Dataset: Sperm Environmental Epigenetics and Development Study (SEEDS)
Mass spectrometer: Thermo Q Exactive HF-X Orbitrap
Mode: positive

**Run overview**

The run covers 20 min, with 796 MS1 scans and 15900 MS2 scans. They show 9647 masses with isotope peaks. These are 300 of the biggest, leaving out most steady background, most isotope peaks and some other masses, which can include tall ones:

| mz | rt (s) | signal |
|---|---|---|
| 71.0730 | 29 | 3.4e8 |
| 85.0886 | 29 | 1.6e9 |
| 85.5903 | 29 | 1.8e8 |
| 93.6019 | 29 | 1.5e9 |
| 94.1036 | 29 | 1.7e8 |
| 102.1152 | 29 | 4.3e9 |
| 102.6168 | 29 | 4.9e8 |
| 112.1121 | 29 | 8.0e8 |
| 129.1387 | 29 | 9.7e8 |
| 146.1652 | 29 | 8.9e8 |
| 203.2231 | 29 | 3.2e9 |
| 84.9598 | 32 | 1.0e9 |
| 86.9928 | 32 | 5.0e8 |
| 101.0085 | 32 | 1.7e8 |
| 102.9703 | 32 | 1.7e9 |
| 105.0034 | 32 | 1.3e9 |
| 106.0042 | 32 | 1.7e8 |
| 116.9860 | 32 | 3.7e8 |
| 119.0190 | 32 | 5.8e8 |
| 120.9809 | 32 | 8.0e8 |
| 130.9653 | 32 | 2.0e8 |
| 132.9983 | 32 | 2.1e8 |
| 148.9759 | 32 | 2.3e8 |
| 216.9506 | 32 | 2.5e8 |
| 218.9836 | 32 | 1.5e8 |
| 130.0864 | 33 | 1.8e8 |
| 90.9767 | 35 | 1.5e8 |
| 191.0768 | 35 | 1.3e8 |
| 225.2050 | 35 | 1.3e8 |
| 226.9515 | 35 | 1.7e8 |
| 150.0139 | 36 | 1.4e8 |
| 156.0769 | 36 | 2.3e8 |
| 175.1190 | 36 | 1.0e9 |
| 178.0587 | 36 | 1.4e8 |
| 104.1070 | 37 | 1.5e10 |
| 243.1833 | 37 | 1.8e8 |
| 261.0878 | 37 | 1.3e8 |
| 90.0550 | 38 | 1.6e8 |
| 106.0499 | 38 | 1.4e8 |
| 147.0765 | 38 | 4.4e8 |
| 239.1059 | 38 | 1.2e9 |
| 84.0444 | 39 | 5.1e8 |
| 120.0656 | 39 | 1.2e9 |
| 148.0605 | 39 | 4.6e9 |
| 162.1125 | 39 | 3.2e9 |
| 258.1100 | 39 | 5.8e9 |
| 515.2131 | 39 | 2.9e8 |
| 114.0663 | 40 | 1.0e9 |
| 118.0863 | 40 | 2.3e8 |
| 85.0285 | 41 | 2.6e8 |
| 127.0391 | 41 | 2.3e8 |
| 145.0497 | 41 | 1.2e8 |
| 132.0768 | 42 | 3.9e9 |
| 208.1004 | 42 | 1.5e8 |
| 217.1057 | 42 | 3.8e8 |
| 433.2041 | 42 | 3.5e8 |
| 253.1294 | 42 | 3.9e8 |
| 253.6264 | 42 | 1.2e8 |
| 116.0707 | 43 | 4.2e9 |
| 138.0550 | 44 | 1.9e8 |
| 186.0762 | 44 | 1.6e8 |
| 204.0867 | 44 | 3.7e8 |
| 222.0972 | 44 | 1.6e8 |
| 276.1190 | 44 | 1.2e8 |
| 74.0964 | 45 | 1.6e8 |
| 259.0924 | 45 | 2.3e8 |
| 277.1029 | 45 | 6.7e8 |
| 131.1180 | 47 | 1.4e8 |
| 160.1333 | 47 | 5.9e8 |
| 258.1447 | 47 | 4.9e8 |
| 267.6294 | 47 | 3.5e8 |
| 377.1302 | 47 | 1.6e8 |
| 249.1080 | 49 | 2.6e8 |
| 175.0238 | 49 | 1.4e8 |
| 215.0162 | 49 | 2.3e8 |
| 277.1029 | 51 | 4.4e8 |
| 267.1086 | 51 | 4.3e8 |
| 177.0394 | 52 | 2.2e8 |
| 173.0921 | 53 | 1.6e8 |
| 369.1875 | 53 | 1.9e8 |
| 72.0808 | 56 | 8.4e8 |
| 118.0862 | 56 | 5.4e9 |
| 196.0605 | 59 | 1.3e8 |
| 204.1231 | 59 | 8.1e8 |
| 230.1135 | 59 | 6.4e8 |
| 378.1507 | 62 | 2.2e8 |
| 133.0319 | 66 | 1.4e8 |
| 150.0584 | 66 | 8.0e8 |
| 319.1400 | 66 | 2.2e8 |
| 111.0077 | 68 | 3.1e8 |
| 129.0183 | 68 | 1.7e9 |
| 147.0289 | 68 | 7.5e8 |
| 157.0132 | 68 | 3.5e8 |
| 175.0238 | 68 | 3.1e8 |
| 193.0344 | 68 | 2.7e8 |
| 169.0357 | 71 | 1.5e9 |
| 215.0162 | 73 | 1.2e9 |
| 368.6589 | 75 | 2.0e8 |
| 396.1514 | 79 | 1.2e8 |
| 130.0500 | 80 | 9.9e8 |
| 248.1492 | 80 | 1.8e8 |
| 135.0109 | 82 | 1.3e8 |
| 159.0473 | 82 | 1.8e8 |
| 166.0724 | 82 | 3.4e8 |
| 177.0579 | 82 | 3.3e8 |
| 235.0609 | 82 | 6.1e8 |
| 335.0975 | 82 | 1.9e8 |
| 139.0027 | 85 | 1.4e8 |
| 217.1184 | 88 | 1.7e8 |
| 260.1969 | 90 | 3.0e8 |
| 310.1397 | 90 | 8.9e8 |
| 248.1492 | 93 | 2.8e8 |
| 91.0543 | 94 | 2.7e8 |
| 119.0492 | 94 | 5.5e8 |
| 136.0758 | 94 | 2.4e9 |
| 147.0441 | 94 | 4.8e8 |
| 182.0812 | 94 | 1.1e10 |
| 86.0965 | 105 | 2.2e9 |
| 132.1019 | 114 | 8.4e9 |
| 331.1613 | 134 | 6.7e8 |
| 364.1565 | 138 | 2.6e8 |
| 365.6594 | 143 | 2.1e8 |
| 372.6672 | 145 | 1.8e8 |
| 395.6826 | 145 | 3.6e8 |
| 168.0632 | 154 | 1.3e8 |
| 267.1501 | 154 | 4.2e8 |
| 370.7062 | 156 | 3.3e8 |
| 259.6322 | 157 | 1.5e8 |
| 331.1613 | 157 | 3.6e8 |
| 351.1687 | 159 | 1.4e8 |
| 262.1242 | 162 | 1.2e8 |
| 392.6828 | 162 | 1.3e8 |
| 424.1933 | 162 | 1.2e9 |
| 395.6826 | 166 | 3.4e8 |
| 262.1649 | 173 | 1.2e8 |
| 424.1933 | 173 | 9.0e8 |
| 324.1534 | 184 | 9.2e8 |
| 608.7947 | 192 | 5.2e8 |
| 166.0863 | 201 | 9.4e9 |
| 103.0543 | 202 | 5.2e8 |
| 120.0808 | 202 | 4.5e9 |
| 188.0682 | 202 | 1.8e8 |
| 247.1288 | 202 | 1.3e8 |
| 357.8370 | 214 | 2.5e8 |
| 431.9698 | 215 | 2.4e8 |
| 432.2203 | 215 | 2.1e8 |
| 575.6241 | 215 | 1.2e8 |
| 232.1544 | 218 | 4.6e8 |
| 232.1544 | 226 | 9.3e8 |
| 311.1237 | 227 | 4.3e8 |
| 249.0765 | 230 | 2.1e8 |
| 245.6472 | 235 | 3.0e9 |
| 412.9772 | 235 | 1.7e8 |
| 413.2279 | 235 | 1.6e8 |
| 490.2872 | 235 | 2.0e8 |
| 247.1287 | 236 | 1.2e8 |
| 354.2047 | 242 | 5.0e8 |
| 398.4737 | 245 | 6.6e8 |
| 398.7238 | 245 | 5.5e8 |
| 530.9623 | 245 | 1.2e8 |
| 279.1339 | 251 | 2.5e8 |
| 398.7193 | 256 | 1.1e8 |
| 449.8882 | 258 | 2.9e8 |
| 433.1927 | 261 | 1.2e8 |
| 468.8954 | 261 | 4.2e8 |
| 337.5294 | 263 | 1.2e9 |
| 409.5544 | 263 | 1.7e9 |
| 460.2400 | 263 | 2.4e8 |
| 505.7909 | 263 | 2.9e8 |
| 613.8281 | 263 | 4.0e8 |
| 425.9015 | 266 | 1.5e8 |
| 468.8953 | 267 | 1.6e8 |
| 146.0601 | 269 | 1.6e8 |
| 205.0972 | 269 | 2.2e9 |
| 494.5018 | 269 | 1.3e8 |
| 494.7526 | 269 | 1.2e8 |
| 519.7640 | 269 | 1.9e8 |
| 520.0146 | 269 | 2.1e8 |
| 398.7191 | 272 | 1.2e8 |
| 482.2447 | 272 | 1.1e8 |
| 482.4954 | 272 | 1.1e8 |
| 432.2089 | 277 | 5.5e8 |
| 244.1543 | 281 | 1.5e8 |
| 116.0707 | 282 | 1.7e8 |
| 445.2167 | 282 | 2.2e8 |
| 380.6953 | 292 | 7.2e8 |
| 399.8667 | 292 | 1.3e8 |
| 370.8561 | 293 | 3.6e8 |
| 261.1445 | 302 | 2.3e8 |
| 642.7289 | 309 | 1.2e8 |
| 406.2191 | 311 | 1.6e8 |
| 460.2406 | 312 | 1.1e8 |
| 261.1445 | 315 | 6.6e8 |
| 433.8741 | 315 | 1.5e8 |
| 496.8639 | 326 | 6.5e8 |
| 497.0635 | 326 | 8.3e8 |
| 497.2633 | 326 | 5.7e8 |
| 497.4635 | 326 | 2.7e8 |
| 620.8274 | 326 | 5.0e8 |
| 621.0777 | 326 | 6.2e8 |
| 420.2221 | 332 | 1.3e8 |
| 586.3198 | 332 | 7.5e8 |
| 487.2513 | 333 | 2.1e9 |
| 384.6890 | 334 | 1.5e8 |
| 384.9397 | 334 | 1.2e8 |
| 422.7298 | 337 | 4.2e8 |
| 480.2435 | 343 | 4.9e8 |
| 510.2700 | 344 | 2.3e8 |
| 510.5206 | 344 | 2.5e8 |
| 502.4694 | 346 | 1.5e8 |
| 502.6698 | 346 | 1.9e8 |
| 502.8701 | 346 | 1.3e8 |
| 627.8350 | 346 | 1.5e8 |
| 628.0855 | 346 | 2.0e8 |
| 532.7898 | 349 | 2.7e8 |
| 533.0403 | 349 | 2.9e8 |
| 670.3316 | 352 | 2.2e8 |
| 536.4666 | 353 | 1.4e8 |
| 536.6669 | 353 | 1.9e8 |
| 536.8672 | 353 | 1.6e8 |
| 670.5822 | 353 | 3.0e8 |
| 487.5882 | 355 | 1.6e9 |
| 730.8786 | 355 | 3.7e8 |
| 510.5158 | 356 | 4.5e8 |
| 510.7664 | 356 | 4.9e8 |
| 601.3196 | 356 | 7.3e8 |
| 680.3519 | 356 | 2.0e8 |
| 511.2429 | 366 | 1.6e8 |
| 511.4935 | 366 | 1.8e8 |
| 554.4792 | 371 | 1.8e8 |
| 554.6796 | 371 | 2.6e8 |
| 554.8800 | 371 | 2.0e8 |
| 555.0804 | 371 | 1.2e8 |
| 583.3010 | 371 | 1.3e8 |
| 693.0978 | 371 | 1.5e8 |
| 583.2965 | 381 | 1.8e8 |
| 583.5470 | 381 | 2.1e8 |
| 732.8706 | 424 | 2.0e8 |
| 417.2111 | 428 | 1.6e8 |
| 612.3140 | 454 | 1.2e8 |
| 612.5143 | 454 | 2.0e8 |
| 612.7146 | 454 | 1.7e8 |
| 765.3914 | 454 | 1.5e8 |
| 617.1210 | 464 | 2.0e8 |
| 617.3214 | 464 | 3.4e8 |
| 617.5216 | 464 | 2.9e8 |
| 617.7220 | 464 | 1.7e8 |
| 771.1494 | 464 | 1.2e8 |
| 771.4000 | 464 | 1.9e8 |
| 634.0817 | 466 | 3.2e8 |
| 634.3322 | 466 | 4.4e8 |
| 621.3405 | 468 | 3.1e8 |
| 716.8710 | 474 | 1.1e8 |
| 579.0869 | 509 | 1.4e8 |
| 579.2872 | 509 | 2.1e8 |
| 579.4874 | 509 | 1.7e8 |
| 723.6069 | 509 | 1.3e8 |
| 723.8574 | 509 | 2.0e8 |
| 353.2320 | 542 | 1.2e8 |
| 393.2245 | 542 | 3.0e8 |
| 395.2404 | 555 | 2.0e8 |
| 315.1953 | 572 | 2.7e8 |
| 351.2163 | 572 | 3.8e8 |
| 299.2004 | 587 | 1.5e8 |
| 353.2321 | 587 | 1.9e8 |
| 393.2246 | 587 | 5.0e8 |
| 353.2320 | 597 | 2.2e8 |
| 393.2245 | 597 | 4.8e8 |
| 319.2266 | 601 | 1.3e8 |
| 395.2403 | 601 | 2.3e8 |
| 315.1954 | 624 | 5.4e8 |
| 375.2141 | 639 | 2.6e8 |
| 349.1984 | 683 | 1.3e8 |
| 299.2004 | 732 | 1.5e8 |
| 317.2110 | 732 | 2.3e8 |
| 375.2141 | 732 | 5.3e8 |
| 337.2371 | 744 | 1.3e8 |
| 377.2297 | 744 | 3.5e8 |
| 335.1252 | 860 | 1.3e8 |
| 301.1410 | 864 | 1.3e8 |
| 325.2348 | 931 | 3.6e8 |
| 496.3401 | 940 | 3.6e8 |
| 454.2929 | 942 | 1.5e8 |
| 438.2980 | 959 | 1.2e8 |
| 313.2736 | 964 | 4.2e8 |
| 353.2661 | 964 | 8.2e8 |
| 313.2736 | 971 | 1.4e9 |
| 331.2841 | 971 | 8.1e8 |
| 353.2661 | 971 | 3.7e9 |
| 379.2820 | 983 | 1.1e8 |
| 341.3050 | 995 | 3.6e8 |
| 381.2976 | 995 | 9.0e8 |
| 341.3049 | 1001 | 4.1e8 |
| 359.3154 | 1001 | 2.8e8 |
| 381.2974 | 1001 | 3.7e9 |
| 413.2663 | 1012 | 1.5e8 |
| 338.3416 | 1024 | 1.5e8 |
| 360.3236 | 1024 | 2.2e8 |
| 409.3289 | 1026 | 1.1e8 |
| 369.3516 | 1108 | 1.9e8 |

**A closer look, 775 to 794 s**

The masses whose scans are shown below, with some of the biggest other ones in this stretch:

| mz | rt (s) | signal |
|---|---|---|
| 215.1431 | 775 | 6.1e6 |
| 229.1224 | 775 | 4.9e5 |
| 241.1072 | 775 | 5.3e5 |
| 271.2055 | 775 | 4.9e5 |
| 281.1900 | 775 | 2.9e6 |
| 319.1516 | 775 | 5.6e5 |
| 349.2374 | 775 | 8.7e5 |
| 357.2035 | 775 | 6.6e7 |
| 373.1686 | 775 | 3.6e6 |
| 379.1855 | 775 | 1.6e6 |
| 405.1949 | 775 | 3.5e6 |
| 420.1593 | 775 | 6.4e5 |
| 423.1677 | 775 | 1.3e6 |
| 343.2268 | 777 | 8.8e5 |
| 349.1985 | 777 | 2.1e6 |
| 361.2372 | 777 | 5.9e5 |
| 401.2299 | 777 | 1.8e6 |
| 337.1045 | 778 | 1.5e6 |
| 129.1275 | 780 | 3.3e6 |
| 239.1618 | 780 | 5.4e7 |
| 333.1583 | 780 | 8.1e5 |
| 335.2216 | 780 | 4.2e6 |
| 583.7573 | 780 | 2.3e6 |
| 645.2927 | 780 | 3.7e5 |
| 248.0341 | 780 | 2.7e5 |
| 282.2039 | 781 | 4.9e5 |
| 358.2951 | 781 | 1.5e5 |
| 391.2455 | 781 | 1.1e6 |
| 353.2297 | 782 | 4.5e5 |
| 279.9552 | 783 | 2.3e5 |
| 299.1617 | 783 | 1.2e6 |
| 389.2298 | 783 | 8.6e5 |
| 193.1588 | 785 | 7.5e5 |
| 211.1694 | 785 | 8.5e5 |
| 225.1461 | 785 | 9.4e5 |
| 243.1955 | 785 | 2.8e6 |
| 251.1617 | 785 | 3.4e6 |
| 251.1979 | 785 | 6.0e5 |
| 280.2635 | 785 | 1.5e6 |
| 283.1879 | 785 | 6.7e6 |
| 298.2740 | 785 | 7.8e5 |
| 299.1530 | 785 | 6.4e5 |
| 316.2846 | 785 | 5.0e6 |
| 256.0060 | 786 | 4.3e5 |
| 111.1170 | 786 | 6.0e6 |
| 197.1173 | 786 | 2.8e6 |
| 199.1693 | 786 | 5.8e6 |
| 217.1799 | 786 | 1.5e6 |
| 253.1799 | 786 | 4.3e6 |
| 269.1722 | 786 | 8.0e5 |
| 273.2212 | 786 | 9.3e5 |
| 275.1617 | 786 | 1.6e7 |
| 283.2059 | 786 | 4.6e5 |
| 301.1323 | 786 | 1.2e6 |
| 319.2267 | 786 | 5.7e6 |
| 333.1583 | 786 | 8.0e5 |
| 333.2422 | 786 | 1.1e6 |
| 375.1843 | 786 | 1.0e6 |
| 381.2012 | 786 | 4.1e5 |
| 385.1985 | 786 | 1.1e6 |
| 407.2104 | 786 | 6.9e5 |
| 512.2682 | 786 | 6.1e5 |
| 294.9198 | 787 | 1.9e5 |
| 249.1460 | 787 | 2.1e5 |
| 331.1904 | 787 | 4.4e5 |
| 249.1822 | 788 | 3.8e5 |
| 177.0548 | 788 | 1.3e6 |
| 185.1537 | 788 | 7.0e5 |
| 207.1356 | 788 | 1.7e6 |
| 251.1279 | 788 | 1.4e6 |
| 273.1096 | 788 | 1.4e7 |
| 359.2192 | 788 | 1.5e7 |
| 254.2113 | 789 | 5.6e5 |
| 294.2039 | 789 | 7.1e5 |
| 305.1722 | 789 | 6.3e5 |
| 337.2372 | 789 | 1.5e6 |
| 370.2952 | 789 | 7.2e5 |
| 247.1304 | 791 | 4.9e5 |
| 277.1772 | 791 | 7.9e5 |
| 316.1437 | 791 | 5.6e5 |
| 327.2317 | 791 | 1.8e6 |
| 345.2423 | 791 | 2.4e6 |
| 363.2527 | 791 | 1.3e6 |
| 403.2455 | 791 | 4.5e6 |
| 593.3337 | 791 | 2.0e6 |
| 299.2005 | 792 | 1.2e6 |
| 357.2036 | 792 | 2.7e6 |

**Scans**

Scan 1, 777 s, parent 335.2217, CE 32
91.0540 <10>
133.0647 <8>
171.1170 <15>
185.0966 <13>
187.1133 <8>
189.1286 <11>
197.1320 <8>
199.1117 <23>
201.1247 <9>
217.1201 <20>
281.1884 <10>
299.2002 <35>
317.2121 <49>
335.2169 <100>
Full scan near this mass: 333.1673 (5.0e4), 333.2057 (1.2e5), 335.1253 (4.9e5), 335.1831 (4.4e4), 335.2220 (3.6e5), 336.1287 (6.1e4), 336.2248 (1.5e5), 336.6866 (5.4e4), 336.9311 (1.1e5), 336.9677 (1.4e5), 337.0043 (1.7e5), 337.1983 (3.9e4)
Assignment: The ion is C20H31O4+. Confidence 1.00.
Annotated peaks:
  91.0540: C7H7+
  133.0647: C9H9O+
  171.1170: C13H15+
  299.2002: C20H27O2+
  317.2121: C20H29O3+

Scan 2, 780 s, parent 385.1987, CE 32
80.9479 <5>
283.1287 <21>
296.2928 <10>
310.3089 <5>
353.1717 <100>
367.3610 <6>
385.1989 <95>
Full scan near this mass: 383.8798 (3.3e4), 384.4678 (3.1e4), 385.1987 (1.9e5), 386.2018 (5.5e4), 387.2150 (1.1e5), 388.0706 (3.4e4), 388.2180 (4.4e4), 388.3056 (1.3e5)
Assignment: The ion is C21H30NaO5+. Another ion of the same compound would help confirm this. Confidence 0.97.
Annotated peaks:
  353.1717: C20H26NaO4+
  385.1989: C21H30NaO5+ (precursor)

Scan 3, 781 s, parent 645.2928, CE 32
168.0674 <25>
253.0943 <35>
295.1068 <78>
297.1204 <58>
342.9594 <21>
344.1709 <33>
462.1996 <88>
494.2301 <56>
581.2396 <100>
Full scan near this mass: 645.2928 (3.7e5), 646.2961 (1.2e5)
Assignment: Ion C35H41N4O8+, likely [M+H]+ of C35H40N4O8; structure open. Confidence 0.94. Likely class: Tetrapyrroles and derivatives.
Ranked candidates for C35H40N4O8 [M+H]+:
  C=CC1=C(C)C(CC2=NC(=C3c4[nH]c(Cc5[nH]c(C=O)c(C)c5CCO)c(C)c4C(=O)C3C(=O)OC)C(CCC(=O)O)C2C)NC1=O: 0.06
  C=CC1=C(C)C(=C(OC)c2[nH]c(C(OC)c3[nH]c(C=C4NC(=O)C(C)=C4C=C)c(C)c3CCC(=O)O)c(CCC(=O)O)c2C)NC1=O: 0.04
  something else: 0.90
Annotated peaks:
  297.1204: C12H17N4O5+
  344.1709: C16H26NO7+
  462.1996: C23H30N2O8+•
  494.2301: C27H32N3O6+
  581.2396: C33H33N4O6+

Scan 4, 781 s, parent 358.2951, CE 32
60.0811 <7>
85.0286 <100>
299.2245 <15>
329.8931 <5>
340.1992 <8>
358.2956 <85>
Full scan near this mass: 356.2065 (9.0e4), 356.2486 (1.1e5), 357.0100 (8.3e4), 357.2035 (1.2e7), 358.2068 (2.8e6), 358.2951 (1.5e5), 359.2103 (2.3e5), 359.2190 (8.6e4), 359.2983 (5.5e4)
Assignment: The ion is C20H40NO4+. Confidence 1.00. Likely class: Fatty Acyls.
Annotated peaks:
  60.0811: C3H10N+
  85.0286: C4H5O2+
  358.2956: C20H40NO4+ (precursor)

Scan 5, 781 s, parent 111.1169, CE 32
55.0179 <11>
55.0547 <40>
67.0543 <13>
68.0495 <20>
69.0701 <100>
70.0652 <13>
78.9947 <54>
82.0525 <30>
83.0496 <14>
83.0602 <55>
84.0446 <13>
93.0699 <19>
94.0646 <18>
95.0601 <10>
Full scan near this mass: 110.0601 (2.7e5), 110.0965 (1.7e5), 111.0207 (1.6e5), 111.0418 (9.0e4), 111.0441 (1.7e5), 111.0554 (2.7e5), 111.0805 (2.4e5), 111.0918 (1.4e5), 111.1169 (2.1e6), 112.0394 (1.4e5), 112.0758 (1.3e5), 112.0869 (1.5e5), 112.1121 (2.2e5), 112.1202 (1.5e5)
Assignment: Mass differences fit C3H6 to 69.0701, C4H8 to 55.0547. By mass alone: 69.0701 C5H9+, 67.0543 C5H7+, 55.0547 C4H7+.

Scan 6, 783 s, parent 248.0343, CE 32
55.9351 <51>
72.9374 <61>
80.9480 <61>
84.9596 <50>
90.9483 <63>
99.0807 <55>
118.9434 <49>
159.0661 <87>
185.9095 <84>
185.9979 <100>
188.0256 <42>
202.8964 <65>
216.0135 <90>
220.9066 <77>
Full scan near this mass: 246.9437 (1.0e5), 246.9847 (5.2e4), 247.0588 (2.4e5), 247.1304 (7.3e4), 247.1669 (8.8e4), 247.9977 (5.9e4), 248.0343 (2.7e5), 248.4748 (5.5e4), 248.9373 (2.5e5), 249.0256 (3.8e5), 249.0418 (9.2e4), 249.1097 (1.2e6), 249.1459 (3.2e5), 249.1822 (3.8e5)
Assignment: Likely inorganic or metal-containing ion. Confidence 0.80.

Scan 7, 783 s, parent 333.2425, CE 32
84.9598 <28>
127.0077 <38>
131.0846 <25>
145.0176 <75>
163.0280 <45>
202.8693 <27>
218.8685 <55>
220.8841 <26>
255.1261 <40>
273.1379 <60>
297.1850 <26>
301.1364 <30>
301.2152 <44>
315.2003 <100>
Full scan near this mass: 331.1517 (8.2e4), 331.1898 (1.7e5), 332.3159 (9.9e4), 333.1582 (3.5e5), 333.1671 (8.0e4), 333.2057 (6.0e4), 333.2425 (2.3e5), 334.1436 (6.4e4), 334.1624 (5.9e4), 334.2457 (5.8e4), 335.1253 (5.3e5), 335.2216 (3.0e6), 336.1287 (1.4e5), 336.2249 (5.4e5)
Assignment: The ion is C21H33O3+. This scan alone may not settle the call. Much of the strong signal is not assigned to this ion. The spectrum may be mixed.

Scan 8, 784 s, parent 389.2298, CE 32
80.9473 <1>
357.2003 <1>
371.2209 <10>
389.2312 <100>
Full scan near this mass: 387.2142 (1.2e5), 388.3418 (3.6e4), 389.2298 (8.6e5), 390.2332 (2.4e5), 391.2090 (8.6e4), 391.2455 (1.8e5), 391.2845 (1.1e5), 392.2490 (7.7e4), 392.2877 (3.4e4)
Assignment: The ion is C21H34NaO5+. Confidence 0.99.
Ranked candidates for C21H34O5 [M+Na]+:
  Arbaprostil, CCCCCC(C)(O)C=CC1C(O)CC(=O)C1CC=CCCCC(=O)O: 0.13
  Prostaglandin E2 methyl ester, CCCCCC(O)C=CC1C(O)CC(=O)C1CC=CCCCC(=O)OC: 0.07
  CCCCCC(O)C=CC1C(O)CC2OC(=CCCCC(=O)OC)CC21: 0.04
  something else: 0.76
Annotated peaks:
  371.2209: C21H32NaO4+
  389.2312: C21H34NaO5+ (precursor)

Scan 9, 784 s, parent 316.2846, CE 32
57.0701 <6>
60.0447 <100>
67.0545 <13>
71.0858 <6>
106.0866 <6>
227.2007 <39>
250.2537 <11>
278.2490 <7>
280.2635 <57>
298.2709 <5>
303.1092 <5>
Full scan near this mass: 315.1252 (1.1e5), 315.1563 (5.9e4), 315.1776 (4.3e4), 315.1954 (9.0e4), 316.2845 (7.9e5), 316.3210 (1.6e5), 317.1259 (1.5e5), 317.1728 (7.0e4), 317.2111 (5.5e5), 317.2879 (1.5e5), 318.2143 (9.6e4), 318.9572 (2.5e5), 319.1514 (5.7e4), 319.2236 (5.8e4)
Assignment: Ion C18H38NO3+, likely [M+H]+ of C18H37NO3; structure open. Confidence 0.81.
Annotated peaks:
  57.0701: C4H9+
  60.0447: C2H6NO+
  67.0545: C5H7+
  71.0858: C5H11+
  106.0866: C4H12NO2+
  227.2007: C14H27O2+
  250.2537: C17H32N+
  280.2635: C18H34NO+

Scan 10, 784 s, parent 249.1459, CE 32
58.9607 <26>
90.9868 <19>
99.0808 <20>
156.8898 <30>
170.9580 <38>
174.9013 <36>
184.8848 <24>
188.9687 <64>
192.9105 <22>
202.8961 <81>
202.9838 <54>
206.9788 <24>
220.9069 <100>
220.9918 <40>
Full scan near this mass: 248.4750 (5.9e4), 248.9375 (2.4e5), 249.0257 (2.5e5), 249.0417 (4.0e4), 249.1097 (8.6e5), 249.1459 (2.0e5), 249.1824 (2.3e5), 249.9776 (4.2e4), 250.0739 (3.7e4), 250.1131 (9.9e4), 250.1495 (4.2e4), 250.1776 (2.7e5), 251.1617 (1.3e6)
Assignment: Likely inorganic or metal-containing ion. Confidence 0.80. The spectrum may be mixed.

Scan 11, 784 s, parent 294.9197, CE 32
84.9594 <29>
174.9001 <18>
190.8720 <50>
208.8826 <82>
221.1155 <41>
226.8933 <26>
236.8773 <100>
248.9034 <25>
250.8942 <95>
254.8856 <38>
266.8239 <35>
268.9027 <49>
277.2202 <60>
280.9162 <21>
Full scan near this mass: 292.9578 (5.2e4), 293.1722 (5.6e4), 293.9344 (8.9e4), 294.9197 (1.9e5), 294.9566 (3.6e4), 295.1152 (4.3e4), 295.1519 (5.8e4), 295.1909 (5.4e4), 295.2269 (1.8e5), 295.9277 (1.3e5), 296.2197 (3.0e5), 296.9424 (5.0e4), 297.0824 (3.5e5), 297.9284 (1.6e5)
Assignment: Likely inorganic or metal-containing ion. Confidence 0.80. The spectrum may be mixed.

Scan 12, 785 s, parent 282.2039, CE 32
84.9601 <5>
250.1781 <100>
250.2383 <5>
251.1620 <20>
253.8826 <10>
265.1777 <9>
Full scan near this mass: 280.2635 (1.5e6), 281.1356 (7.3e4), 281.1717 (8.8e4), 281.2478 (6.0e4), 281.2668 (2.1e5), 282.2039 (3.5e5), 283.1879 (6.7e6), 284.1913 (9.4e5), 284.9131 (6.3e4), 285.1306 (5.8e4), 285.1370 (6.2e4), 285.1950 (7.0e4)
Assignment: Mass differences fit CH5N to 251.1620, CH4O to 250.1781. Ranked ion formulas (unconfirmed): C14H29NNaO3+ 0.10.

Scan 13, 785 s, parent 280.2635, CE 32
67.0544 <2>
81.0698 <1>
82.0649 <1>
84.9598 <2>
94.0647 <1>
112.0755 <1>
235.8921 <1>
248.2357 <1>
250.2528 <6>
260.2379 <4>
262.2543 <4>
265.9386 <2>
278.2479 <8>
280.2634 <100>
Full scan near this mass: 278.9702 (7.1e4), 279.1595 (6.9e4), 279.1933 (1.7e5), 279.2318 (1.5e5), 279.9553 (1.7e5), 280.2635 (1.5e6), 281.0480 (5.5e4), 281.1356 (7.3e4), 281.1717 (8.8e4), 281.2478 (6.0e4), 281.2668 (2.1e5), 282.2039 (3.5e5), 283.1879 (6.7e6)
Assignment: Elutes with scan 9, and the two masses fit one molecule, C18H37NO3, as [M+H]+ there and [M+H-2H2O]+ here. That would make the ion C18H34NO+.

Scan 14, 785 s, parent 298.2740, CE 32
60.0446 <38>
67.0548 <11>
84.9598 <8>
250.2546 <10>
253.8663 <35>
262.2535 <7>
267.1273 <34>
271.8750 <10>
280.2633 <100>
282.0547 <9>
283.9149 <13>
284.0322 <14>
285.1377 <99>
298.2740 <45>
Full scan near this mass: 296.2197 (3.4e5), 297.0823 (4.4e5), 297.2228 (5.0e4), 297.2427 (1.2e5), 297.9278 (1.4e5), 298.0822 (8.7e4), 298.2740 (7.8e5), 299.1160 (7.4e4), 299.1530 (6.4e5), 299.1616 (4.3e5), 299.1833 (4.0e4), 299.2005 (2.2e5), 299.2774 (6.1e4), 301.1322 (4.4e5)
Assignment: Elutes with scan 9, and the two masses fit one molecule, C18H37NO3, as [M+H]+ there and [M+H-H2O]+ here. That would make the ion C18H36NO2+.

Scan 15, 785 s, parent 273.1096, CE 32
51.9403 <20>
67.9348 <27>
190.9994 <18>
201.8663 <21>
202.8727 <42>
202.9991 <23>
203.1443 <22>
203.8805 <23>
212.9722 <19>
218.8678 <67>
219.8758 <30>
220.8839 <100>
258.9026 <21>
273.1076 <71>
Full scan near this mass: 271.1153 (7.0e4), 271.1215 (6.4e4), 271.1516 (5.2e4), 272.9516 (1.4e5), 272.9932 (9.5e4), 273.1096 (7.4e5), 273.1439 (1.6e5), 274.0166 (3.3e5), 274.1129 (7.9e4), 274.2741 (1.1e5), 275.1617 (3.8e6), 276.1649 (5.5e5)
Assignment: No confident match or formula.

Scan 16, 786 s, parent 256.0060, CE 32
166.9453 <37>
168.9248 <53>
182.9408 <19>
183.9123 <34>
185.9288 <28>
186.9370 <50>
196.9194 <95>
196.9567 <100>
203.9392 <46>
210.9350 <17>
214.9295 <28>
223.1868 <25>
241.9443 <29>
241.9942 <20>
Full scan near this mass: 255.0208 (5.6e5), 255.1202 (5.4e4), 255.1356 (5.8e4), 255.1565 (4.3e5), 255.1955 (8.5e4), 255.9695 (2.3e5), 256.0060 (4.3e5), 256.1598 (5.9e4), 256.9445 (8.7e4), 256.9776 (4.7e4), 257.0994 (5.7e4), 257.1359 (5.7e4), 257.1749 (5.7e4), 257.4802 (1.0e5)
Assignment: Likely inorganic or metal-containing ion. Confidence 0.80.

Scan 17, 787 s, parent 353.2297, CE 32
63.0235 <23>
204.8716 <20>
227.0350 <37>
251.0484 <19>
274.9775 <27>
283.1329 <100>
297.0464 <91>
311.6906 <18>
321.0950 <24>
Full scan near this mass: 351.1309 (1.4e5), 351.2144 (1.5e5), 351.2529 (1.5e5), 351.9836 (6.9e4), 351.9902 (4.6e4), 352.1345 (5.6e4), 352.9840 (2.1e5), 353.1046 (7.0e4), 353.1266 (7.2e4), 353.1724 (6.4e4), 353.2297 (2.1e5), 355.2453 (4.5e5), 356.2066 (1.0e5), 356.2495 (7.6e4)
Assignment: Ion formula probably C18H34NaO5+. Another ion of the same compound would help confirm this. The spectrum may be mixed.

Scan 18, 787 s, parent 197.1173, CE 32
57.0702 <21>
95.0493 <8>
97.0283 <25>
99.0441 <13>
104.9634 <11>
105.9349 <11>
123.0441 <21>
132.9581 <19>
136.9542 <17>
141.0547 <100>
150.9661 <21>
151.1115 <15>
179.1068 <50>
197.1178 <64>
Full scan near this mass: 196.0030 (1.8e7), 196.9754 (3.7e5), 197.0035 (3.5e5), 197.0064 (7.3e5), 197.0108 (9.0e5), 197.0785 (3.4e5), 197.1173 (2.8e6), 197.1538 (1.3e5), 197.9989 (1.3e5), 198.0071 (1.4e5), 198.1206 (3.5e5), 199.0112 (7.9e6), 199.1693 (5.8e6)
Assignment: Ion C11H17O3+, likely [M+H]+ of C11H16O3; structure open. Confidence 0.81. The spectrum may be mixed.
Ranked candidates for C11H16O3 [M+H]+:
  5,5-dimethyl-2-(2-oxopropyl)cyclohexane-1,3-dione, CC(=O)CC1C(=O)CC(C)(C)CC1=O: 0.07
  2-tert-butyl-4,8-dioxatricyclo[4.2.1.03,7]nonan-5-one, CC(C)(C)C1C2CC3C(=O)OC1C3O2: 0.03
  something else: 0.90
Annotated peaks:
  57.0702: C4H9+
  95.0493: C6H7O+
  97.0283: C5H5O2+
  99.0441: C5H7O2+
  123.0441: C7H7O2+
  141.0547: C7H9O3+
  151.1115: C10H15O+
  179.1068: C11H15O2+
  197.1178: C11H17O3+ (precursor)

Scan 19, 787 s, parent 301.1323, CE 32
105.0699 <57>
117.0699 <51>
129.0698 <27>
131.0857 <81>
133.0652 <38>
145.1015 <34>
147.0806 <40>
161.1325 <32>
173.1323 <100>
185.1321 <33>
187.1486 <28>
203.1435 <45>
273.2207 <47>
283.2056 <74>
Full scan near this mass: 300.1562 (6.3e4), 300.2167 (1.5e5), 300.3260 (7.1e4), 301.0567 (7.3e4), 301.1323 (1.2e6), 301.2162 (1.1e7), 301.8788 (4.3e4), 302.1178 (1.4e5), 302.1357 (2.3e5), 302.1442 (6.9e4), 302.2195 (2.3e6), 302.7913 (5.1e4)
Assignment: By mass alone: 161.1325 C12H17+, 145.1015 C11H13+, 131.0857 C10H11+, 129.0698 C10H9+, 117.0699 C9H9+, 105.0699 C8H9+. The spectrum may be mixed.

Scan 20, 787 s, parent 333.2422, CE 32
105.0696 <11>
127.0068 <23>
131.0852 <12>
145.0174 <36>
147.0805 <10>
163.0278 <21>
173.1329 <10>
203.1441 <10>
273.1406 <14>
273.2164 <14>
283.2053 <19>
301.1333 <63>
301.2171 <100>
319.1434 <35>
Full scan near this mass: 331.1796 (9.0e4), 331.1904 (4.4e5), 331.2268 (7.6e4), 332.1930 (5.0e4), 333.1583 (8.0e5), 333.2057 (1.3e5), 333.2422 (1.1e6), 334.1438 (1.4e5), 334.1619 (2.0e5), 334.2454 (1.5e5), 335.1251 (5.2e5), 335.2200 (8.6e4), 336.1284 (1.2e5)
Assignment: The ion is C21H33O3+. Much of the strong signal is not assigned to this ion.

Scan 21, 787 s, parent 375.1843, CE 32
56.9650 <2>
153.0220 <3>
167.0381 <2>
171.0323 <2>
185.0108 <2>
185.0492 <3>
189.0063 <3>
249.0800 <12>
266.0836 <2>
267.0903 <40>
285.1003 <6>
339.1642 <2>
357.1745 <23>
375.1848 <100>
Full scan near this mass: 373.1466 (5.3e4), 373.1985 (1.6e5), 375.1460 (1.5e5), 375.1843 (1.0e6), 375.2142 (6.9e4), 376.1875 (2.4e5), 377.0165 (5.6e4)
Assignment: Likely metal adduct ion. Confidence 0.72.

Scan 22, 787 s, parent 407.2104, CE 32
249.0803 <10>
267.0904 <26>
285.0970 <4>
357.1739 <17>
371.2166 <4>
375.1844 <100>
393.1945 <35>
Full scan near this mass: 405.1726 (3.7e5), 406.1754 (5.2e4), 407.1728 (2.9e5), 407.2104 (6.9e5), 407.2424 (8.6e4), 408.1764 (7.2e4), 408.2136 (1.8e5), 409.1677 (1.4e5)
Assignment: Likely metal adduct ion. Confidence 0.52.

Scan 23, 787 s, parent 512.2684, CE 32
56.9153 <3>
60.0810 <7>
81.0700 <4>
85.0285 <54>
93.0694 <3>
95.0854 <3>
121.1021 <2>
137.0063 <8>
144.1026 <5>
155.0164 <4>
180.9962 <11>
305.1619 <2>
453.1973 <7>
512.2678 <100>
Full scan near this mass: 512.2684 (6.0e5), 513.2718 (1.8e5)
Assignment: Ion formula probably C26H42NO7S+. This scan alone may not settle the call. Confidence 0.71.
Ranked candidates:
  CC(CCC(=O)NCC(=O)O)C1CCC2C3CC=C4CC(OS(=O)(=O)O)CCC4(C)C3CCC12C as [M+H]+: 0.17
  CC(CCC(=O)NCC(=O)O)C1CCC2C3C(O)CC4CC(OS(=O)(=O)O)CCC4(C)C3CCC12C as [M+H-H2O]+: 0.03
  something else: 0.80
Annotated peaks:
  60.0810: C3H10N+
  81.0700: C6H9+
  85.0285: C4H5O2+
  93.0694: C7H9+
  95.0854: C7H11+
  121.1021: C9H13+
  137.0063: C7H5OS+
  144.1026: C7H14NO2+
  155.0164: C7H7O2S+
  180.9962: C8H5O3S+
  512.2678: C26H42NO7S+ (precursor)

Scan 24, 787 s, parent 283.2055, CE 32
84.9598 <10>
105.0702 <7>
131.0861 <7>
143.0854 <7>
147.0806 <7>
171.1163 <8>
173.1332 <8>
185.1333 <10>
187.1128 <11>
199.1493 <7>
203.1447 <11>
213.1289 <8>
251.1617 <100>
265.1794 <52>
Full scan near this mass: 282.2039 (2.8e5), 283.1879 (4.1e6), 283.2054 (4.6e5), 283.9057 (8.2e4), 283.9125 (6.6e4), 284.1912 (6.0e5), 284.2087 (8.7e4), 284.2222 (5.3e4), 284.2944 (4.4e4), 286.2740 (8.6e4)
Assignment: By mass alone: 173.1332 C13H17+, 143.0854 C11H11+, 131.0861 C10H11+, 105.0702 C8H9+. The spectrum may be mixed.

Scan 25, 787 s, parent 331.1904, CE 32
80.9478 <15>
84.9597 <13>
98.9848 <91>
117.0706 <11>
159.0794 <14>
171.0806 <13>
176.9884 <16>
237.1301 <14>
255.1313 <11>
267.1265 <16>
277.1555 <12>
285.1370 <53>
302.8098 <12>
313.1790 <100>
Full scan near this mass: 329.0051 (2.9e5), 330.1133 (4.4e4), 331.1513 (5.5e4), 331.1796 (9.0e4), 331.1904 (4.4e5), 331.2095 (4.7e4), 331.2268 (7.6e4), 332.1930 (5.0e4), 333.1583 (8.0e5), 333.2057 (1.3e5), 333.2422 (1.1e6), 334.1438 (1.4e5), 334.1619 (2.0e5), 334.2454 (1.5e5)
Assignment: Ion formula probably C20H27O4+. This scan alone may not settle the call.

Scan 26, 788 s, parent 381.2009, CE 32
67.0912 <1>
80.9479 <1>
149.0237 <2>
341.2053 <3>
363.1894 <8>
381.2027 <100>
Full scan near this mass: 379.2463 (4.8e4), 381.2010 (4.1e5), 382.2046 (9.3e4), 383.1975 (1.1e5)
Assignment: Ranked ion formulas (unconfirmed): C17H30N2NaO6+ 0.21.

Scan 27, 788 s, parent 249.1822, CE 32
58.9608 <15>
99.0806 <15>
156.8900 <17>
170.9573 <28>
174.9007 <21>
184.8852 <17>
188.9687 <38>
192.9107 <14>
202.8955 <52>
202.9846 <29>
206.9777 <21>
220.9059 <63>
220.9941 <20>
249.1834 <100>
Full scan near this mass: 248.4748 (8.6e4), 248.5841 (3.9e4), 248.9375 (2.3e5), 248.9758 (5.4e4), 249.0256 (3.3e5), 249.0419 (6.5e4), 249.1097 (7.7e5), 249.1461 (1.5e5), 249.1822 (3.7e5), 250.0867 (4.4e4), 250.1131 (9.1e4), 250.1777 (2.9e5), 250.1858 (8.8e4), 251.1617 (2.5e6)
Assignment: Likely inorganic or metal-containing ion. Confidence 0.80. The spectrum may be mixed.

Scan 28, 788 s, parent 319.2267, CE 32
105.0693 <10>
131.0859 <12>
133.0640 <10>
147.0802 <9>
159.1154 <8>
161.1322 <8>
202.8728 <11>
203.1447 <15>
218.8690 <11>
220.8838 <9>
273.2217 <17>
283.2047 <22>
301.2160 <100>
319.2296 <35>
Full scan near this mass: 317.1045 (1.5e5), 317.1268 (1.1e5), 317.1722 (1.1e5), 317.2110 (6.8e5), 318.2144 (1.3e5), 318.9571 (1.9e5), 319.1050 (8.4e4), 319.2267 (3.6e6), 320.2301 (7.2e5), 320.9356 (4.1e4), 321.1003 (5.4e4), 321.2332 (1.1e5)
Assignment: The ion is C20H31O3+. Confidence 1.00.
Annotated peaks:
  105.0693: C8H9+
  131.0859: C10H11+
  133.0640: C9H9O+
  147.0802: C10H11O+
  161.1322: C12H17+
  273.2217: C19H29O+
  301.2160: C20H29O2+
  319.2296: C20H31O3+ (precursor)

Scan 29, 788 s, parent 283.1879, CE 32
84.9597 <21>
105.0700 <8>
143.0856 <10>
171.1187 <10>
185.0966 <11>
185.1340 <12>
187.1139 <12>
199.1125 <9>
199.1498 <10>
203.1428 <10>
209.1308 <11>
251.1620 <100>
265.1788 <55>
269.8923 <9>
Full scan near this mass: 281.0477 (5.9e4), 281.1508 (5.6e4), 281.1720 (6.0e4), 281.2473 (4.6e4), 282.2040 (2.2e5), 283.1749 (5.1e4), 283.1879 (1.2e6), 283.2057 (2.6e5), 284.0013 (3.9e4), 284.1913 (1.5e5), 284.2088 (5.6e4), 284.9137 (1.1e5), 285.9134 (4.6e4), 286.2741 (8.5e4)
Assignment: Ion C14H28NaO4+, likely [M+Na]+ of C14H28O4; structure open.

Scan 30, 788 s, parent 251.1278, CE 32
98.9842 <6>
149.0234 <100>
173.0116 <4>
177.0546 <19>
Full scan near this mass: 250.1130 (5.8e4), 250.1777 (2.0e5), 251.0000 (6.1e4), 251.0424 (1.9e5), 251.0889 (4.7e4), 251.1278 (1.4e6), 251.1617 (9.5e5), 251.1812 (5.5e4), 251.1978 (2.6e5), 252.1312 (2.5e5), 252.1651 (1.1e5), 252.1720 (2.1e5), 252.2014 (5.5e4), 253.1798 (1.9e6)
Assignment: Ion C14H19O4+, likely [M+H]+ of C14H18O4; structure open. Confidence 0.98. Likely class: Benzene and substituted derivatives. The spectrum may be mixed.
Ranked candidates for C14H18O4 [M+H]+:
  2-O-butyl 1-O-ethyl benzene-1,2-dicarboxylate, CCCCOC(=O)c1ccccc1C(=O)OCC: 0.07
  1-O-ethyl 2-O-(2-methylpropyl) benzene-1,2-dicarboxylate, CCOC(=O)c1ccccc1C(=O)OCC(C)C: 0.04
  something else: 0.89
Annotated peaks:
  149.0234: C8H5O3+
  177.0546: C10H9O3+

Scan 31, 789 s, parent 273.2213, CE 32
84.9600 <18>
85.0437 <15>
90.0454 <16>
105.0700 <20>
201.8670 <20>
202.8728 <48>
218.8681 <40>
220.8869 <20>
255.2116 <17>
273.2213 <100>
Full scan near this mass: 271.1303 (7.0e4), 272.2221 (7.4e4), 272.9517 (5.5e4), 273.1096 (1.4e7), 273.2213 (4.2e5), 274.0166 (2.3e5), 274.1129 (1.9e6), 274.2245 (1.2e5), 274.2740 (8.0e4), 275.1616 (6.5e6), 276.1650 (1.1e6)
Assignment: Ion formula probably C19H29O+. The spectrum may be mixed.

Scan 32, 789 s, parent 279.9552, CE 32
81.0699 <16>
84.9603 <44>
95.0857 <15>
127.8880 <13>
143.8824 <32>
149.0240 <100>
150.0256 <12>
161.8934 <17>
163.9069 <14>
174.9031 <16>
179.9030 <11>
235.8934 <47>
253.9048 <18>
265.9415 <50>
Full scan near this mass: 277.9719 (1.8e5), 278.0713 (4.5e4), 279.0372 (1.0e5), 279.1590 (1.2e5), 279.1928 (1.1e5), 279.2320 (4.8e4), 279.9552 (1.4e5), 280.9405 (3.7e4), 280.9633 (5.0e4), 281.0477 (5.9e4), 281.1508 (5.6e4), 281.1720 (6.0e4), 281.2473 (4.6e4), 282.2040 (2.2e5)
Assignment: Likely inorganic or metal-containing ion. Confidence 0.80.

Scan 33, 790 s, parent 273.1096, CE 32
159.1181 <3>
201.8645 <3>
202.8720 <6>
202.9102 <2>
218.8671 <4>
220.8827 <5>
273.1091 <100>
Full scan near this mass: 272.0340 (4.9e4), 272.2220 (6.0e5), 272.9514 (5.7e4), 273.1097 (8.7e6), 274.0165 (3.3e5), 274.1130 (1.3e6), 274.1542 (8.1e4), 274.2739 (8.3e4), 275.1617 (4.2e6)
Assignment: Appears at about the same time as scan 30, and the two masses fit one molecule, C14H18O4, as [M+H]+ there and [M+Na]+ here. That would make the ion C14H18NaO4+.

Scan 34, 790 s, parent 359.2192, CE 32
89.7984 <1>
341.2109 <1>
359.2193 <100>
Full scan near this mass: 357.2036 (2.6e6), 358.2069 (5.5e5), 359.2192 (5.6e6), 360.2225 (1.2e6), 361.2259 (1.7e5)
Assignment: The ion is C20H32NaO4+. This scan alone may not settle the call.

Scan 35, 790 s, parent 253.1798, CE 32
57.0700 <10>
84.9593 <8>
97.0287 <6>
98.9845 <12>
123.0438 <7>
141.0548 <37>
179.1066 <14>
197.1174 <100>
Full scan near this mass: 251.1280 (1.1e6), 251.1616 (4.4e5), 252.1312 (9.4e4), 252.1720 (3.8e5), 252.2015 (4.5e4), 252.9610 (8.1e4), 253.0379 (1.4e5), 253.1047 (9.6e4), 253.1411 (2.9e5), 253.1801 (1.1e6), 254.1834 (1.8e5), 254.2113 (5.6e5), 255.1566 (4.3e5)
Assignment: Ion C15H25O3+, likely [M+H]+ of C15H24O3; structure open. Confidence 0.92.
Ranked candidates for C15H24O3 [M+H]+:
  5,7-ditert-butyl-8-oxabicyclo[3.2.1]octane-3,6-dione, CC(C)(C)C1C(=O)C2(C(C)(C)C)CC(=O)CC1O2: 0.09
  CC(C)(C)CC(=O)C=CC=CC(=O)OC(C)(C)C (in silico): 0.04
  something else: 0.87
Annotated peaks:
  57.0700: C4H9+
  97.0287: C5H5O2+
  123.0438: C7H7O2+
  141.0548: C7H9O3+
  179.1066: C11H15O2+
  197.1174: C11H17O3+

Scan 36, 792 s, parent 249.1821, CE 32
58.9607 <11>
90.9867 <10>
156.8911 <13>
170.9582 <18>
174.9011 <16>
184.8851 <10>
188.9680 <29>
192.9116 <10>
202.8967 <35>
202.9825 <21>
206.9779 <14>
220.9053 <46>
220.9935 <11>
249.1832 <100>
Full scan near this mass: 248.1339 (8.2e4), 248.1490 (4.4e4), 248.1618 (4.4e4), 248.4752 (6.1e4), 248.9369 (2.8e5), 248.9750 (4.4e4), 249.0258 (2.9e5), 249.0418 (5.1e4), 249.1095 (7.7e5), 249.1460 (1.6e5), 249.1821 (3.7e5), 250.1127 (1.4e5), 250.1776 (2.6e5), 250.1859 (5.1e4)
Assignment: Likely inorganic or metal-containing ion. Confidence 0.80. The spectrum may be mixed.

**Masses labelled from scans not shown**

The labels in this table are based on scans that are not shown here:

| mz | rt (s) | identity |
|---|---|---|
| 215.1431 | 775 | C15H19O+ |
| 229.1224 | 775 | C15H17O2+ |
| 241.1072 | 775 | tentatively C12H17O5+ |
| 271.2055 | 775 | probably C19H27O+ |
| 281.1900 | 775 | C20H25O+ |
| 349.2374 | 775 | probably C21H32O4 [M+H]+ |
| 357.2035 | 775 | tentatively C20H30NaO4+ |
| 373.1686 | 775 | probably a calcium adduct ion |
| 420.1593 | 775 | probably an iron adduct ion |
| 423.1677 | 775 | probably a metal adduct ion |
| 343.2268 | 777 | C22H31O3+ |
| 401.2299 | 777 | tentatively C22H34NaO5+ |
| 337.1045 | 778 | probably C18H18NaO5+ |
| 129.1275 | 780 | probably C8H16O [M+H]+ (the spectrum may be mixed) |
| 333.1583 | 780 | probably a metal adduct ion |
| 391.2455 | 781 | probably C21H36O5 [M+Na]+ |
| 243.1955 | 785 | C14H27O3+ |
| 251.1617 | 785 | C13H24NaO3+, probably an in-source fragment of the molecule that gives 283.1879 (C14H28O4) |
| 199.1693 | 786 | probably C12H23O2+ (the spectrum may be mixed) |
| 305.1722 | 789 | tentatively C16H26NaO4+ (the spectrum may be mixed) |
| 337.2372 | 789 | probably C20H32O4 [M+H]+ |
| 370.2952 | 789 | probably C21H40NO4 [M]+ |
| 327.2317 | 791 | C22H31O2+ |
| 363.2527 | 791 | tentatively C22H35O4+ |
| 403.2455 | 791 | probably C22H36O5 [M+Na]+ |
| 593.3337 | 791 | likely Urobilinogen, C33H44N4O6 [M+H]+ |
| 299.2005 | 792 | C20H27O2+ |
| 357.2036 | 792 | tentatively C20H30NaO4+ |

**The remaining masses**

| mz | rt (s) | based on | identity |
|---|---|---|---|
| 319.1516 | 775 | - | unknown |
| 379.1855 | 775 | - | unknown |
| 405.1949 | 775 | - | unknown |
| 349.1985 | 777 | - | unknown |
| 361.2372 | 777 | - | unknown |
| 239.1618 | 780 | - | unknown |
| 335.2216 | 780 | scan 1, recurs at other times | C20H31O4+ (perhaps background, or a peak's tail) |
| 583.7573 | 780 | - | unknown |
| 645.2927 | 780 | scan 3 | probably C35H40N4O8 [M+H]+ |
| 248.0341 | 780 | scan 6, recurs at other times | probably an inorganic or metal-containing ion (perhaps background, or a peak's tail) |
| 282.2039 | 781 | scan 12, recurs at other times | unknown (perhaps background, or a peak's tail) |
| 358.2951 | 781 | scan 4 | C20H40NO4+ |
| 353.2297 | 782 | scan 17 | tentatively C18H34NaO5+ (the spectrum may be mixed) |
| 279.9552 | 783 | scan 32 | probably an inorganic or metal-containing ion |
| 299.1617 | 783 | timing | probably [M+K]+ of the molecule that gives 283.1879 (C14H28O4) |
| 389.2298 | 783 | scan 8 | C21H34NaO5+ |
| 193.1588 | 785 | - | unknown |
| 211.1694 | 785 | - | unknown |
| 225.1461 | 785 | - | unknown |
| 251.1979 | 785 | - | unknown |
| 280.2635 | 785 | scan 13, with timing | probably [M+H-2H2O]+ of the molecule that gives 316.2846 (C18H37NO3) |
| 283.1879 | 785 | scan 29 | probably C14H28O4 [M+Na]+ |
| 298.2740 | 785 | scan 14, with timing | probably [M+H-H2O]+ of the molecule that gives 316.2846 (C18H37NO3) |
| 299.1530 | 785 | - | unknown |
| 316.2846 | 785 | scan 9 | probably C18H37NO3 [M+H]+ |
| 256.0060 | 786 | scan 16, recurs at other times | probably an inorganic or metal-containing ion (perhaps background, or a peak's tail) |
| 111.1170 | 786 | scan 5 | unknown |
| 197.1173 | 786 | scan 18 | probably C11H16O3 [M+H]+ (the spectrum may be mixed) |
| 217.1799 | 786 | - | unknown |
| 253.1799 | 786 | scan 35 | probably C15H24O3 [M+H]+ |
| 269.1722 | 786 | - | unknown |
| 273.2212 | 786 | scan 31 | tentatively C19H29O+ (the spectrum may be mixed) |
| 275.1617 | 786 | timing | probably [M+Na]+ of the molecule that gives 253.1799 (C15H24O3) |
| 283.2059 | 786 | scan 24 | unknown |
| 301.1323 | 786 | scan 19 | unknown |
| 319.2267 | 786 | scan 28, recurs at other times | C20H31O3+ (perhaps background, or a peak's tail) |
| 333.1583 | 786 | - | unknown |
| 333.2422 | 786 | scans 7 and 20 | probably C21H33O3+ (the spectrum may be mixed) |
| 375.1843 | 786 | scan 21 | probably a metal adduct ion |
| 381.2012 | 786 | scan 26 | unknown |
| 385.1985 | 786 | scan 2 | probably C21H30NaO5+ |
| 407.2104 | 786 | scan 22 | probably a metal adduct ion |
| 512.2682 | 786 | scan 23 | tentatively C26H42NO7S+ |
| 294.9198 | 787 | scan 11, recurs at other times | probably an inorganic or metal-containing ion (perhaps background, or a peak's tail) |
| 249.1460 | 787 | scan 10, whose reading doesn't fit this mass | unknown |
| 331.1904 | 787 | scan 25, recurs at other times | tentatively C20H27O4+ (perhaps background, or a peak's tail) |
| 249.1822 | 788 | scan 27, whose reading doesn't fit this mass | unknown |
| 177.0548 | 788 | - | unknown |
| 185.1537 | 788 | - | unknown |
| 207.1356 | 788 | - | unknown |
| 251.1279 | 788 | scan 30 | probably C14H18O4 [M+H]+ (the spectrum may be mixed) |
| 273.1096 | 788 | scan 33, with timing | probably [M+Na]+ of the molecule that gives 251.1279 (C14H18O4) |
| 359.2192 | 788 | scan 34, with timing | probably [M+Na]+ of the molecule that gives 337.2372 (C20H32O4) |
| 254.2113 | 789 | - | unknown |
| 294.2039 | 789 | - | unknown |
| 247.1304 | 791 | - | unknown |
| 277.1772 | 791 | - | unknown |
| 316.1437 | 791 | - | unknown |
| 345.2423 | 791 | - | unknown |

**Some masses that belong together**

- At 785 s, 3 masses probably come from one molecule, C14H28O4: 283.1879 [M+Na]+, 299.1617 [M+K]+ and 251.1617 fragment.
- At 785 s, 3 masses probably come from one molecule, C18H37NO3: 316.2846 [M+H]+, 298.2740 [M+H-H2O]+ and 280.2635 [M+H-2H2O]+.
- At 786 s, 2 masses probably come from one molecule, C15H24O3: 253.1799 [M+H]+ and 275.1617 [M+Na]+.
- At 788 s, 2 masses probably come from one molecule, C14H18O4: 251.1279 [M+H]+ and 273.1096 [M+Na]+.
- At 789 s, 2 masses probably come from one molecule, C20H32O4: 337.2372 [M+H]+ and 359.2192 [M+Na]+.